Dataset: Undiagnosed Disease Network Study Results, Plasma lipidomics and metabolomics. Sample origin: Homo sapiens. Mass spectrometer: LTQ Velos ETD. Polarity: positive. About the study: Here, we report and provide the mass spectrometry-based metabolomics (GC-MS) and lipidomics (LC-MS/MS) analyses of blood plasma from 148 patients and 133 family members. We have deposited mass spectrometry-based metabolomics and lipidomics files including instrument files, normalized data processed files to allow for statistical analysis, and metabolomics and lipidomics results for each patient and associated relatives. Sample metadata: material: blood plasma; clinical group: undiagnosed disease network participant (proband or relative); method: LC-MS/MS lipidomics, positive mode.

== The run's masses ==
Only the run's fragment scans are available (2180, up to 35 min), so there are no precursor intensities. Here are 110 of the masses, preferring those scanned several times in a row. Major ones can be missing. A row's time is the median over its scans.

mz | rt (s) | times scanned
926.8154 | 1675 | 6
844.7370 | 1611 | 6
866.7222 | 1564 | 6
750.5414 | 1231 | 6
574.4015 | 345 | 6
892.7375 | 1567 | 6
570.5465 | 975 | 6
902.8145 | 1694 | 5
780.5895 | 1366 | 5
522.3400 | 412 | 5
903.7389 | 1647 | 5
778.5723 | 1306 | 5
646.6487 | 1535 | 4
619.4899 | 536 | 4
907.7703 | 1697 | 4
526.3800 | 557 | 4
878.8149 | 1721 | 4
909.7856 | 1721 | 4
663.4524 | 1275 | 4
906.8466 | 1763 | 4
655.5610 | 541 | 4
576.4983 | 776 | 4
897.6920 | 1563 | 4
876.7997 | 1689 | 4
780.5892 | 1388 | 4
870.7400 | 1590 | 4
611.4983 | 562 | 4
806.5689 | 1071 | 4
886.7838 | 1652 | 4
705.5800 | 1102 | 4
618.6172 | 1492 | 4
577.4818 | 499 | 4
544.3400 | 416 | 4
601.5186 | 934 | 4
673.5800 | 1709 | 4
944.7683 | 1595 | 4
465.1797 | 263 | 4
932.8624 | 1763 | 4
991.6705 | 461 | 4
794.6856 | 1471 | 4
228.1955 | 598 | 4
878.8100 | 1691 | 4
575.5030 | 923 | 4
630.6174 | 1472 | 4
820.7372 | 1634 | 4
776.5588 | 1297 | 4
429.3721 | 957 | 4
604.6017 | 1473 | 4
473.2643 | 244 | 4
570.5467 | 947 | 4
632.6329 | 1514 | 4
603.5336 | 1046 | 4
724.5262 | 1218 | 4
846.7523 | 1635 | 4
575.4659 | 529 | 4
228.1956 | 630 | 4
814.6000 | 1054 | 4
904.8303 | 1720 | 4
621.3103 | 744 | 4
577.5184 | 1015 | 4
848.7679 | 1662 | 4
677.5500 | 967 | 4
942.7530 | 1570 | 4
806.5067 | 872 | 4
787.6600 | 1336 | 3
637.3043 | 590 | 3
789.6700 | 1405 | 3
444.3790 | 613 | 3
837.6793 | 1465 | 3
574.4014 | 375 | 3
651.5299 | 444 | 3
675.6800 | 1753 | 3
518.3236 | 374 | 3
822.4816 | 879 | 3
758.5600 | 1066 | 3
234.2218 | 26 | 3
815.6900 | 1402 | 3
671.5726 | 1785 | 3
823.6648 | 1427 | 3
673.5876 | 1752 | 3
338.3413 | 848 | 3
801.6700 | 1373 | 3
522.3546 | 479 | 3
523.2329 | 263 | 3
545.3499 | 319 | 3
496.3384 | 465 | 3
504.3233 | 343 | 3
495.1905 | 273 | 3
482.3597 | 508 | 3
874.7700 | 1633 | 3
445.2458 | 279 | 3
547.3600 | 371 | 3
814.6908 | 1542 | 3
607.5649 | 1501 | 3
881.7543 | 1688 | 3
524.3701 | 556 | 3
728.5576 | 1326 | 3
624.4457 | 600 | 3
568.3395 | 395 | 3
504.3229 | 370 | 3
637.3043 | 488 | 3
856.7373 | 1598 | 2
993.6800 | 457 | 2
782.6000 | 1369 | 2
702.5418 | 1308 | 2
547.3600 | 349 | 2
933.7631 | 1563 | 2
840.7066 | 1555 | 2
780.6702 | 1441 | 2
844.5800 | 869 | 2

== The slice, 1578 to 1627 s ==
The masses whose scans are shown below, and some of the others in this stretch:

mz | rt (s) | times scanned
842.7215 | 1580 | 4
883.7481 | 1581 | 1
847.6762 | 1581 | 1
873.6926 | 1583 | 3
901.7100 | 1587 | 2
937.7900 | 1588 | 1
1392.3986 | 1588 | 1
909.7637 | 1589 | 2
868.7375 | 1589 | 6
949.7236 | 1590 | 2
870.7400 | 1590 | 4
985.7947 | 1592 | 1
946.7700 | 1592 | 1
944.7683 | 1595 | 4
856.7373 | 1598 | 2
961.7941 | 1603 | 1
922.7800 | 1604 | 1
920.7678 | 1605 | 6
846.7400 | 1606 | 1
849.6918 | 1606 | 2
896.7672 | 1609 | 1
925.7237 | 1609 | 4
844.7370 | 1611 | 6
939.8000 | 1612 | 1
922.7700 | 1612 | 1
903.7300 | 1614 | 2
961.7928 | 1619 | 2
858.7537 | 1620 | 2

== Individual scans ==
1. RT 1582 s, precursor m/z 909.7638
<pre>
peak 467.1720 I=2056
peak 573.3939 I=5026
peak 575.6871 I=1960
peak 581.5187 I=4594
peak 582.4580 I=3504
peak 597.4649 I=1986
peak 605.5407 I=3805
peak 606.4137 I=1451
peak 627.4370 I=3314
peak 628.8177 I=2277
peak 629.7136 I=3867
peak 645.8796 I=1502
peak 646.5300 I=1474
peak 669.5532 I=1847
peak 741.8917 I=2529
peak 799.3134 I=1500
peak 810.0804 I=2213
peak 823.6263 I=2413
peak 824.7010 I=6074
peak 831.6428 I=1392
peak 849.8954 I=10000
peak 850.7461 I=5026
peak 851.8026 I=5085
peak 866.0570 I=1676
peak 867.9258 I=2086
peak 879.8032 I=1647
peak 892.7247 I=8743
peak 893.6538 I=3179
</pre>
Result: Tentative composition C57H101N2O6+. This ion alone may not settle the call.

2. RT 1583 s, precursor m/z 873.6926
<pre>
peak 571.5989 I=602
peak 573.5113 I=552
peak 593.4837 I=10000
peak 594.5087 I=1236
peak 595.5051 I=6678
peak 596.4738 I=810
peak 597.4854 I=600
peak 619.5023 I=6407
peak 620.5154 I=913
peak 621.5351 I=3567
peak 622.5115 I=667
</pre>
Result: Composition C55H94NaO6+; not identified further. A better scan would help confirm this.

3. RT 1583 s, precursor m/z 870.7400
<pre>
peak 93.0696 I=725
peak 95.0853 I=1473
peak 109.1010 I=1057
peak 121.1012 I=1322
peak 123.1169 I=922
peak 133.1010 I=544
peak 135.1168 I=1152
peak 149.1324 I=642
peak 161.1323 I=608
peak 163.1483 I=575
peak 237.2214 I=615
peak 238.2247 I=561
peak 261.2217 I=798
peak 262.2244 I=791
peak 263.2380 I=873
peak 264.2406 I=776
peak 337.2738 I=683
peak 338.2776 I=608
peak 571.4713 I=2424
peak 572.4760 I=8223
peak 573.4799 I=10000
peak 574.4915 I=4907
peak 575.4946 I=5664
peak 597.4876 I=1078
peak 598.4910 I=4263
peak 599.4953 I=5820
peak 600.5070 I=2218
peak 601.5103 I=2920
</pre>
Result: Fragments with one fitting formula: 163.1483 C12H19+, 161.1323 C12H17+, 149.1324 C11H17+, 135.1168 C10H15+, 133.1010 C10H13+, 123.1169 C9H15+, 121.1012 C9H13+, 109.1010 C8H13+, 95.0853 C7H11+, 93.0696 C7H9+. No formula scored well. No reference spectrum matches.

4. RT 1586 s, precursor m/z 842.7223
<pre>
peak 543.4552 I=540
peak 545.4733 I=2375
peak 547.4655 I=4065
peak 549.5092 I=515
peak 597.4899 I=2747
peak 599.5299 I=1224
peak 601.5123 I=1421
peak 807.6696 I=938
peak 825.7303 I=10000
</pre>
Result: Composition C53H96NO6+; not identified further. Much of the strong signal is not assigned to this ion.

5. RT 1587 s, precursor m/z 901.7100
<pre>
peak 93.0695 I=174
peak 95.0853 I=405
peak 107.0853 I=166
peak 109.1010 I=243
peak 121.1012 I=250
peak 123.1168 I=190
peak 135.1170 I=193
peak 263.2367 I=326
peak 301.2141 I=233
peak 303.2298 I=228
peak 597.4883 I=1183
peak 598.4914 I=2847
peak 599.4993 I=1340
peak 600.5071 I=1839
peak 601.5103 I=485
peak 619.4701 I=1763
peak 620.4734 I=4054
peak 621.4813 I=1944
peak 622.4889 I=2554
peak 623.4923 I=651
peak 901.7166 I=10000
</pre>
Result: Fragments with one fitting formula: 121.1012 C9H13+, 109.1010 C8H13+, 95.0853 C7H11+. No formula scored well. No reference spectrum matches.

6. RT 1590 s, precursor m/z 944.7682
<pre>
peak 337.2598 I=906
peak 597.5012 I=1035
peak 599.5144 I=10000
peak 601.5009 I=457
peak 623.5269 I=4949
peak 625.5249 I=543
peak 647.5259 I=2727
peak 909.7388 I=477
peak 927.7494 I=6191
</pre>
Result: Tentative composition C61H102NO6+.

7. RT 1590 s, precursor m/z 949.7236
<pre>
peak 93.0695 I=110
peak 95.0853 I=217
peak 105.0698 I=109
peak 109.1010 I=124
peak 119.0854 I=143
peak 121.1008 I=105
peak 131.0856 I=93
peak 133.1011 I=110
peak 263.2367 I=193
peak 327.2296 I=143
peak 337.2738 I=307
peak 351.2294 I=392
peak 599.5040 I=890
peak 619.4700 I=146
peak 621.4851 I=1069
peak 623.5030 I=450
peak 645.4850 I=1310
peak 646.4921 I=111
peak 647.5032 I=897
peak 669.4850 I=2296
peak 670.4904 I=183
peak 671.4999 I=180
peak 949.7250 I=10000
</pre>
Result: Tentative composition C61H98NaO6+.
Peak formulas, by exact mass: m/z 93.0695 C7H9+; m/z 95.0853 C7H11+; m/z 105.0698 C8H9+; m/z 109.1010 C8H13+; m/z 119.0854 C9H11+; m/z 121.1008 C9H13+; m/z 131.0856 C10H11+; m/z 133.1011 C10H13+; m/z 263.2367 C18H31O+; m/z 327.2296 C20H32NaO2+; m/z 337.2738 C21H37O3+; m/z 351.2294 C22H32NaO2+; m/z 599.5040 C39H67O4+; m/z 621.4851 C39H66NaO4+; m/z 623.5030 C41H67O4+; m/z 645.4850 C41H66NaO4+; m/z 647.5032 C43H67O4+; m/z 669.4850 C43H66NaO4+; m/z 671.4999 C43H68NaO4+; m/z 949.7250 C61H98NaO6+ precursor

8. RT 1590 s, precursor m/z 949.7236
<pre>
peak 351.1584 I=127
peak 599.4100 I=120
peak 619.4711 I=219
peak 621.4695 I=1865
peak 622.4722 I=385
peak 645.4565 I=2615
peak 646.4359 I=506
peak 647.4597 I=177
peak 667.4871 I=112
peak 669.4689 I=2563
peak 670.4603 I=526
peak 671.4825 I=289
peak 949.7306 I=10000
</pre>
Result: Composition C61H98NaO6+; not identified further. A better scan would help confirm this.

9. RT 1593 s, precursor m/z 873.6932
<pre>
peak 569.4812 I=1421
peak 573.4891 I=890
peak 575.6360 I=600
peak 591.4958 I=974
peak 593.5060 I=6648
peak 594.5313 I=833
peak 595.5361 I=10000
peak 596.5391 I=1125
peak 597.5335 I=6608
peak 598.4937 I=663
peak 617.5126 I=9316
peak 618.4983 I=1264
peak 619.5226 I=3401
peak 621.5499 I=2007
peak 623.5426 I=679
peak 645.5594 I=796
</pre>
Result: Composition C55H94NaO6+; not identified further. A better scan would help confirm this.

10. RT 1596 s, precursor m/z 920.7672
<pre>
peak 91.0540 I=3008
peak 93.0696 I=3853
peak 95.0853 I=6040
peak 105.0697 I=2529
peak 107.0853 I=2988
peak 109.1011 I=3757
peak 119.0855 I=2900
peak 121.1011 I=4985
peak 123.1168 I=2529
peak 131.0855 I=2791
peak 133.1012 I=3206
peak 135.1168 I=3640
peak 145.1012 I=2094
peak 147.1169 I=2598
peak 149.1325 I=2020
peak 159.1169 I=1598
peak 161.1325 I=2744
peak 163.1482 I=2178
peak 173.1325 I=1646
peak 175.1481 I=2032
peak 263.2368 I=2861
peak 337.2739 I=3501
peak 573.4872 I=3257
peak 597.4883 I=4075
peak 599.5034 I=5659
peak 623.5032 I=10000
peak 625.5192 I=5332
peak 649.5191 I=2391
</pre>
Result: Level 3: TG 56:8 | C59H98O6 | [M+NH4]+.
Peak formulas, by exact mass: m/z 91.0540 C7H7+; m/z 93.0696 C7H9+; m/z 95.0853 C7H11+; m/z 105.0697 C8H9+; m/z 107.0853 C8H11+; m/z 109.1011 C8H13+; m/z 119.0855 C9H11+; m/z 121.1011 C9H13+; m/z 123.1168 C9H15+; m/z 131.0855 C10H11+; m/z 133.1012 C10H13+; m/z 135.1168 C10H15+; m/z 145.1012 C11H13+; m/z 147.1169 C11H15+; m/z 149.1325 C11H17+; m/z 159.1169 C12H15+; m/z 161.1325 C12H17+; m/z 163.1482 C12H19+; m/z 173.1325 C13H17+; m/z 175.1481 C13H19+; m/z 263.2368 C18H31O+; m/z 337.2739 C21H37O3+; m/z 573.4872 C37H65O4+; m/z 597.4883 C39H65O4+; m/z 599.5034 C39H67O4+; m/z 623.5032 C41H67O4+; m/z 625.5192 C41H69O4+; m/z 649.5191 C43H69O4+

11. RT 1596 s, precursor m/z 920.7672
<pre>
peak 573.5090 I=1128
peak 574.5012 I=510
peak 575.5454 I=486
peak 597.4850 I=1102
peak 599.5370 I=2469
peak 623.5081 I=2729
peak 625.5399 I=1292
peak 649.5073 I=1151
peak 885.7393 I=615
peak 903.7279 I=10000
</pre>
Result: Composition C59H102NO6+; not identified further.

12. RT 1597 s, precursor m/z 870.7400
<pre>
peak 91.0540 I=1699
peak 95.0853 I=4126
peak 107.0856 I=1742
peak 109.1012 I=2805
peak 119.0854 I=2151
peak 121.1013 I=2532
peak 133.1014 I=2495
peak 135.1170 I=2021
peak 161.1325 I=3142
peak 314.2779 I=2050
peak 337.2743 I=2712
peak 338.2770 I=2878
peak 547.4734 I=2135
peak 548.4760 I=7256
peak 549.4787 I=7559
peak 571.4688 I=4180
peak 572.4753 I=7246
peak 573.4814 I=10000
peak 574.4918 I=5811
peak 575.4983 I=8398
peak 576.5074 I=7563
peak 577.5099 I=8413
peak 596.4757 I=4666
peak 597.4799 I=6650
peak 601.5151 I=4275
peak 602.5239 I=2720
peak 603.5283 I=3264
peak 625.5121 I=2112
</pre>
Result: Fragments with one fitting formula: 161.1325 C12H17+, 135.1170 C10H15+, 133.1014 C10H13+, 121.1013 C9H13+, 119.0854 C9H11+, 109.1012 C8H13+, 107.0856 C8H11+, 95.0853 C7H11+, 91.0540 C7H7+. No formula scored well. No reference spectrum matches.

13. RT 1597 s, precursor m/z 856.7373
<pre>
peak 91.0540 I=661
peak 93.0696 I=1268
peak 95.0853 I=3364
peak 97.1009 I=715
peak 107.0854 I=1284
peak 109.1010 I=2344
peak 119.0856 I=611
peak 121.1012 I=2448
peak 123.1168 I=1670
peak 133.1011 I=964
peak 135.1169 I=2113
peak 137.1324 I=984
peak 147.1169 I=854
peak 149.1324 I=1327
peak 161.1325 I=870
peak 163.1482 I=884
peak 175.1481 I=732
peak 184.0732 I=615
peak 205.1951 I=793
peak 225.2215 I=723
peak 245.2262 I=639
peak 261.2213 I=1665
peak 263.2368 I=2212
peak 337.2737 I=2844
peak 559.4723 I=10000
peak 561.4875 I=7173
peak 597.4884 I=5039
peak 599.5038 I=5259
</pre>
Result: Level 3: TG 51:5 | C54H94O6 | [M+NH4]+. Sum composition; the individual chains are not resolved.
Peak formulas, by exact mass: m/z 91.0540 C7H7+; m/z 93.0696 C7H9+; m/z 95.0853 C7H11+; m/z 97.1009 C7H13+; m/z 107.0854 C8H11+; m/z 109.1010 C8H13+; m/z 119.0856 C9H11+; m/z 121.1012 C9H13+; m/z 123.1168 C9H15+; m/z 133.1011 C10H13+; m/z 135.1169 C10H15+; m/z 137.1324 C10H17+; m/z 147.1169 C11H15+; m/z 149.1324 C11H17+; m/z 161.1325 C12H17+; m/z 163.1482 C12H19+; m/z 175.1481 C13H19+; m/z 205.1951 C15H25+; m/z 225.2215 C15H29O+; m/z 245.2262 C18H29+; m/z 261.2213 C18H29O+; m/z 263.2368 C18H31O+; m/z 337.2737 C21H37O3+; m/z 559.4723 C36H63O4+; m/z 561.4875 C36H65O4+; m/z 597.4884 C39H65O4+; m/z 599.5038 C39H67O4+

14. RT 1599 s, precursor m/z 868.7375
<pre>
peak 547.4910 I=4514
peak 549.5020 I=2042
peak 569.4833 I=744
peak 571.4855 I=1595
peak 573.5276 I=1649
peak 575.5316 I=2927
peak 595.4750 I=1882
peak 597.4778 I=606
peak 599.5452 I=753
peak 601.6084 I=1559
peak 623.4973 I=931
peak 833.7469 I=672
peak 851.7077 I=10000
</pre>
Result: Composition C55H98NO6+; not identified further.

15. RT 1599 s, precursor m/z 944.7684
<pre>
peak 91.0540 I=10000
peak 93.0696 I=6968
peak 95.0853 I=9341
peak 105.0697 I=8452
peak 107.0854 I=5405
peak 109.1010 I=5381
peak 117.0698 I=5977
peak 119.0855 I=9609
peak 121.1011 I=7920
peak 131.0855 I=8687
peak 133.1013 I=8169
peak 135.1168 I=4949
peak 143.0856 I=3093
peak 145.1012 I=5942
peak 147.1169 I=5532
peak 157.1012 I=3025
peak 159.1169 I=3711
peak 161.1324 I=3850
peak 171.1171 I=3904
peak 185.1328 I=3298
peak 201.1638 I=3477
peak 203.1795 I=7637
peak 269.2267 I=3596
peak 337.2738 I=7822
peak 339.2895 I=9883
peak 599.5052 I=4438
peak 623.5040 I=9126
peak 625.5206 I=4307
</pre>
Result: Composition C61H102NO6+; not identified further. Likely class: Glycerolipids.
Peak formulas, by exact mass: m/z 91.0540 C7H7+; m/z 93.0696 C7H9+; m/z 95.0853 C7H11+; m/z 105.0697 C8H9+; m/z 107.0854 C8H11+; m/z 109.1010 C8H13+; m/z 117.0698 C9H9+; m/z 119.0855 C9H11+; m/z 121.1011 C9H13+; m/z 131.0855 C10H11+; m/z 133.1013 C10H13+; m/z 135.1168 C10H15+; m/z 143.0856 C11H11+; m/z 145.1012 C11H13+; m/z 147.1169 C11H15+; m/z 157.1012 C12H13+; m/z 159.1169 C12H15+; m/z 161.1324 C12H17+; m/z 171.1171 C13H15+; m/z 185.1328 C14H17+; m/z 201.1638 C15H21+; m/z 203.1795 C15H23+; m/z 269.2267 C20H29+; m/z 337.2738 C21H37O3+; m/z 339.2895 C21H39O3+; m/z 623.5040 C41H67O4+; m/z 625.5206 C41H69O4+

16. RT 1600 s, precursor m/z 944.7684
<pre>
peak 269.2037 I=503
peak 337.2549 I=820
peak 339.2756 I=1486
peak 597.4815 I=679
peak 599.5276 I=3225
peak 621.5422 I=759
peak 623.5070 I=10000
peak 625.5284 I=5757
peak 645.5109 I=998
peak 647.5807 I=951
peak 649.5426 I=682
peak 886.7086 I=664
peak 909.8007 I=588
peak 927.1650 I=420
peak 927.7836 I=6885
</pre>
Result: Tentative composition C61H102NO6+.
Peak formulas, by exact mass: m/z 599.5276 C39H69NO3+•; m/z 623.5070 C44H65NO+•

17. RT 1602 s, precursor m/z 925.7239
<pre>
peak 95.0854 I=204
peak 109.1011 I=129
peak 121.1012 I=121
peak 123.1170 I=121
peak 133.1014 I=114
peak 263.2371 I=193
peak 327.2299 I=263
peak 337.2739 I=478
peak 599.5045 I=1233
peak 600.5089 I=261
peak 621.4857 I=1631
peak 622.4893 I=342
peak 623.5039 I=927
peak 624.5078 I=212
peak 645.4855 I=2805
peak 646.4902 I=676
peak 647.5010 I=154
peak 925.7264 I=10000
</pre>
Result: Comes out with scan 10, and the two masses fit one molecule, C59H98O6, as [M+NH4]+ there and [M+Na]+ here. That would make the ion C59H98NaO6+.
Peak formulas, by exact mass: m/z 95.0854 C7H11+; m/z 109.1011 C8H13+; m/z 121.1012 C9H13+; m/z 123.1170 C9H15+; m/z 133.1014 C10H13+; m/z 263.2371 C18H31O+; m/z 327.2299 C20H32NaO2+; m/z 337.2739 C21H37O3+; m/z 599.5045 C39H67O4+; m/z 623.5039 C41H67O4+; m/z 925.7264 C59H98NaO6+ precursor

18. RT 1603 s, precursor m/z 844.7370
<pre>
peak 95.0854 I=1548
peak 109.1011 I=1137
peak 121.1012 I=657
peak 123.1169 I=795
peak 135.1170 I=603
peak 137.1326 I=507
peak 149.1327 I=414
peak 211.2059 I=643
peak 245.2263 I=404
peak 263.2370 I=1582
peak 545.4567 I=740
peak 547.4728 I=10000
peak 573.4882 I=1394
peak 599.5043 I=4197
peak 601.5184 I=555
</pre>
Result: [M+NH4]+ of TG 50:4, C53H94O6 (rule-based lipid annotation). Only the total of carbons and double bonds is known.
Peak formulas, by exact mass: m/z 95.0854 C7H11+; m/z 109.1011 C8H13+; m/z 121.1012 C9H13+; m/z 123.1169 C9H15+; m/z 135.1170 C10H15+; m/z 137.1326 C10H17+; m/z 149.1327 C11H17+; m/z 211.2059 C14H27O+; m/z 245.2263 C18H29+; m/z 263.2370 C18H31O+; m/z 545.4567 C35H61O4+; m/z 547.4728 C35H63O4+; m/z 573.4882 C37H65O4+; m/z 599.5043 C39H67O4+; m/z 601.5184 C39H69O4+

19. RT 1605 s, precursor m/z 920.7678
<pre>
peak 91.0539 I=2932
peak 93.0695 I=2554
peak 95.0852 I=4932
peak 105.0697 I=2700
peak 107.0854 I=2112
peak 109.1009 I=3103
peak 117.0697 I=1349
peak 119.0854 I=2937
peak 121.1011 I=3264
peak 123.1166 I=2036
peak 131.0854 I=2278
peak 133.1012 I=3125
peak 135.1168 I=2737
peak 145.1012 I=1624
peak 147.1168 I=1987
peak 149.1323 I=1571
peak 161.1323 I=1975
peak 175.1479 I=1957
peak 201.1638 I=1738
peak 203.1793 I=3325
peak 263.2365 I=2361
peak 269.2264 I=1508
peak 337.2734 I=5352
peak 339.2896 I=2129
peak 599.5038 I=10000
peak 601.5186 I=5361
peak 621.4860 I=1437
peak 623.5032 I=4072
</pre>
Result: Lipid: TG 56:8 (C59H98O6, [M+NH4]+).
Peak formulas, by exact mass: m/z 91.0539 C7H7+; m/z 93.0695 C7H9+; m/z 95.0852 C7H11+; m/z 105.0697 C8H9+; m/z 107.0854 C8H11+; m/z 109.1009 C8H13+; m/z 117.0697 C9H9+; m/z 119.0854 C9H11+; m/z 121.1011 C9H13+; m/z 123.1166 C9H15+; m/z 131.0854 C10H11+; m/z 133.1012 C10H13+; m/z 135.1168 C10H15+; m/z 145.1012 C11H13+; m/z 147.1168 C11H15+; m/z 149.1323 C11H17+; m/z 161.1323 C12H17+; m/z 175.1479 C13H19+; m/z 201.1638 C15H21+; m/z 203.1793 C15H23+; m/z 263.2365 C18H31O+; m/z 269.2264 C20H29+; m/z 337.2734 C21H37O3+; m/z 339.2896 C21H39O3+; m/z 599.5038 C39H67O4+; m/z 601.5186 C39H69O4+; m/z 621.4860 C41H65O4+; m/z 623.5032 C41H67O4+

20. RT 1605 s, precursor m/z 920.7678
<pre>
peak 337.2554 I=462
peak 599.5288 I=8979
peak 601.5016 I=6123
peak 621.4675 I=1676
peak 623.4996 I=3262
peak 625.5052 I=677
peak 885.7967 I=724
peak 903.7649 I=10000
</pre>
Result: Composition C59H102NO6+; not identified further. Likely class: Glycerolipids.
Peak formulas, by exact mass: m/z 599.5288 C39H69NO3+•; m/z 903.7649 C59H101NO5+•

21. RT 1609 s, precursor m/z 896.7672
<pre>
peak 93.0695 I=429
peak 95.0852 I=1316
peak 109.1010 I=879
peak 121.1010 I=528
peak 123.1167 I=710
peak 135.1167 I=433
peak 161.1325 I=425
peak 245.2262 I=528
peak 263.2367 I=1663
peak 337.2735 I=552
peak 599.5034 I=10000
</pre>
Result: [M+NH4]+ of TG 54:6, C57H98O6 (rule-based lipid annotation). Sum composition; the individual chains are not resolved.
Peak formulas, by exact mass: m/z 93.0695 C7H9+; m/z 95.0852 C7H11+; m/z 109.1010 C8H13+; m/z 121.1010 C9H13+; m/z 123.1167 C9H15+; m/z 135.1167 C10H15+; m/z 161.1325 C12H17+; m/z 245.2262 C18H29+; m/z 263.2367 C18H31O+; m/z 337.2735 C21H37O3+; m/z 599.5034 C39H67O4+

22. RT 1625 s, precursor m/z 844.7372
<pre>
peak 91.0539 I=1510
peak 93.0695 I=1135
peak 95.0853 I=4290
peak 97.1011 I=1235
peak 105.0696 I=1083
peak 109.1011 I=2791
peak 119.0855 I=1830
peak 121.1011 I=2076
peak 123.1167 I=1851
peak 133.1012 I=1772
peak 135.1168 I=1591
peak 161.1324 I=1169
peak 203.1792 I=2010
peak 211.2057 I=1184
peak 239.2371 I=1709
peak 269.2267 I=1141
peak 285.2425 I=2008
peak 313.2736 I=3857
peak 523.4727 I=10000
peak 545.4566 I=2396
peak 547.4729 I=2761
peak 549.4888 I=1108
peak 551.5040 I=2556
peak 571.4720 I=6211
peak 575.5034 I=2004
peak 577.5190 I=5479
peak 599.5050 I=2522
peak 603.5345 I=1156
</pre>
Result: [M+NH4]+ of TG 50:4, C53H94O6 (rule-based lipid annotation). Sum composition; the individual chains are not resolved.
Peak formulas, by exact mass: m/z 91.0539 C7H7+; m/z 93.0695 C7H9+; m/z 95.0853 C7H11+; m/z 97.1011 C7H13+; m/z 105.0696 C8H9+; m/z 109.1011 C8H13+; m/z 119.0855 C9H11+; m/z 121.1011 C9H13+; m/z 123.1167 C9H15+; m/z 133.1012 C10H13+; m/z 135.1168 C10H15+; m/z 161.1324 C12H17+; m/z 203.1792 C15H23+; m/z 211.2057 C14H27O+; m/z 239.2371 C16H31O+; m/z 269.2267 C20H29+; m/z 285.2425 C17H33O3+; m/z 313.2736 C19H37O3+; m/z 523.4727 C33H63O4+; m/z 545.4566 C35H61O4+; m/z 547.4729 C35H63O4+; m/z 549.4888 C35H65O4+; m/z 551.5040 C35H67O4+; m/z 571.4720 C37H63O4+; m/z 575.5034 C37H67O4+; m/z 577.5190 C37H69O4+; m/z 599.5050 C39H67O4+; m/z 603.5345 C39H71O4+

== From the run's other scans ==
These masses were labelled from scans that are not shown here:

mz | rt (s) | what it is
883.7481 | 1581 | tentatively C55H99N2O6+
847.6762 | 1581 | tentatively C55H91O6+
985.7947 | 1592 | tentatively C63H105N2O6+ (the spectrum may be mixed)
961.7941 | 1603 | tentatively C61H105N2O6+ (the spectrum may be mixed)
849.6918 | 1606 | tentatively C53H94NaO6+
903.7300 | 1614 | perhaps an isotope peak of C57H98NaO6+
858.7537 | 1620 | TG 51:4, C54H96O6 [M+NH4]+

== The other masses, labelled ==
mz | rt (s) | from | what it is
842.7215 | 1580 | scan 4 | probably C53H96NO6+ (the spectrum may be mixed)
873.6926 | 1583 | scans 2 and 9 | probably C55H94NaO6+
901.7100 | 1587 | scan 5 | unknown
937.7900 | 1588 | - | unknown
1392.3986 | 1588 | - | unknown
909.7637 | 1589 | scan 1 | tentatively C57H101N2O6+
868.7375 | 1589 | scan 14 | probably C55H98NO6+
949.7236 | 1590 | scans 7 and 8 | tentatively C61H98NaO6+
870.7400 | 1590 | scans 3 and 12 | unknown
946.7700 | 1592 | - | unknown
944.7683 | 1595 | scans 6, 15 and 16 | tentatively C61H102NO6+
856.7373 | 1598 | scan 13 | TG 51:5, C54H94O6 [M+NH4]+
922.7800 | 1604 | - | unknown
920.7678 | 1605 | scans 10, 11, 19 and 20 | TG 56:8, C59H98O6 [M+NH4]+
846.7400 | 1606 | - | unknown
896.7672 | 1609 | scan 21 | TG 54:6, C57H98O6 [M+NH4]+
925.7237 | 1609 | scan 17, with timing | probably [M+Na]+ of the molecule that gives 920.7678 (TG 56:8)
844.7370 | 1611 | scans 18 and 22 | TG 50:4, C53H94O6 [M+NH4]+
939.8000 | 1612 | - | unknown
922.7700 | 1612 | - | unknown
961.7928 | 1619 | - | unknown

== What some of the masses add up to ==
- At 1605 s, 2 masses probably come from one molecule, TG 56:8 (C59H98O6): 920.7678 [M+NH4]+ and 925.7237 [M+Na]+.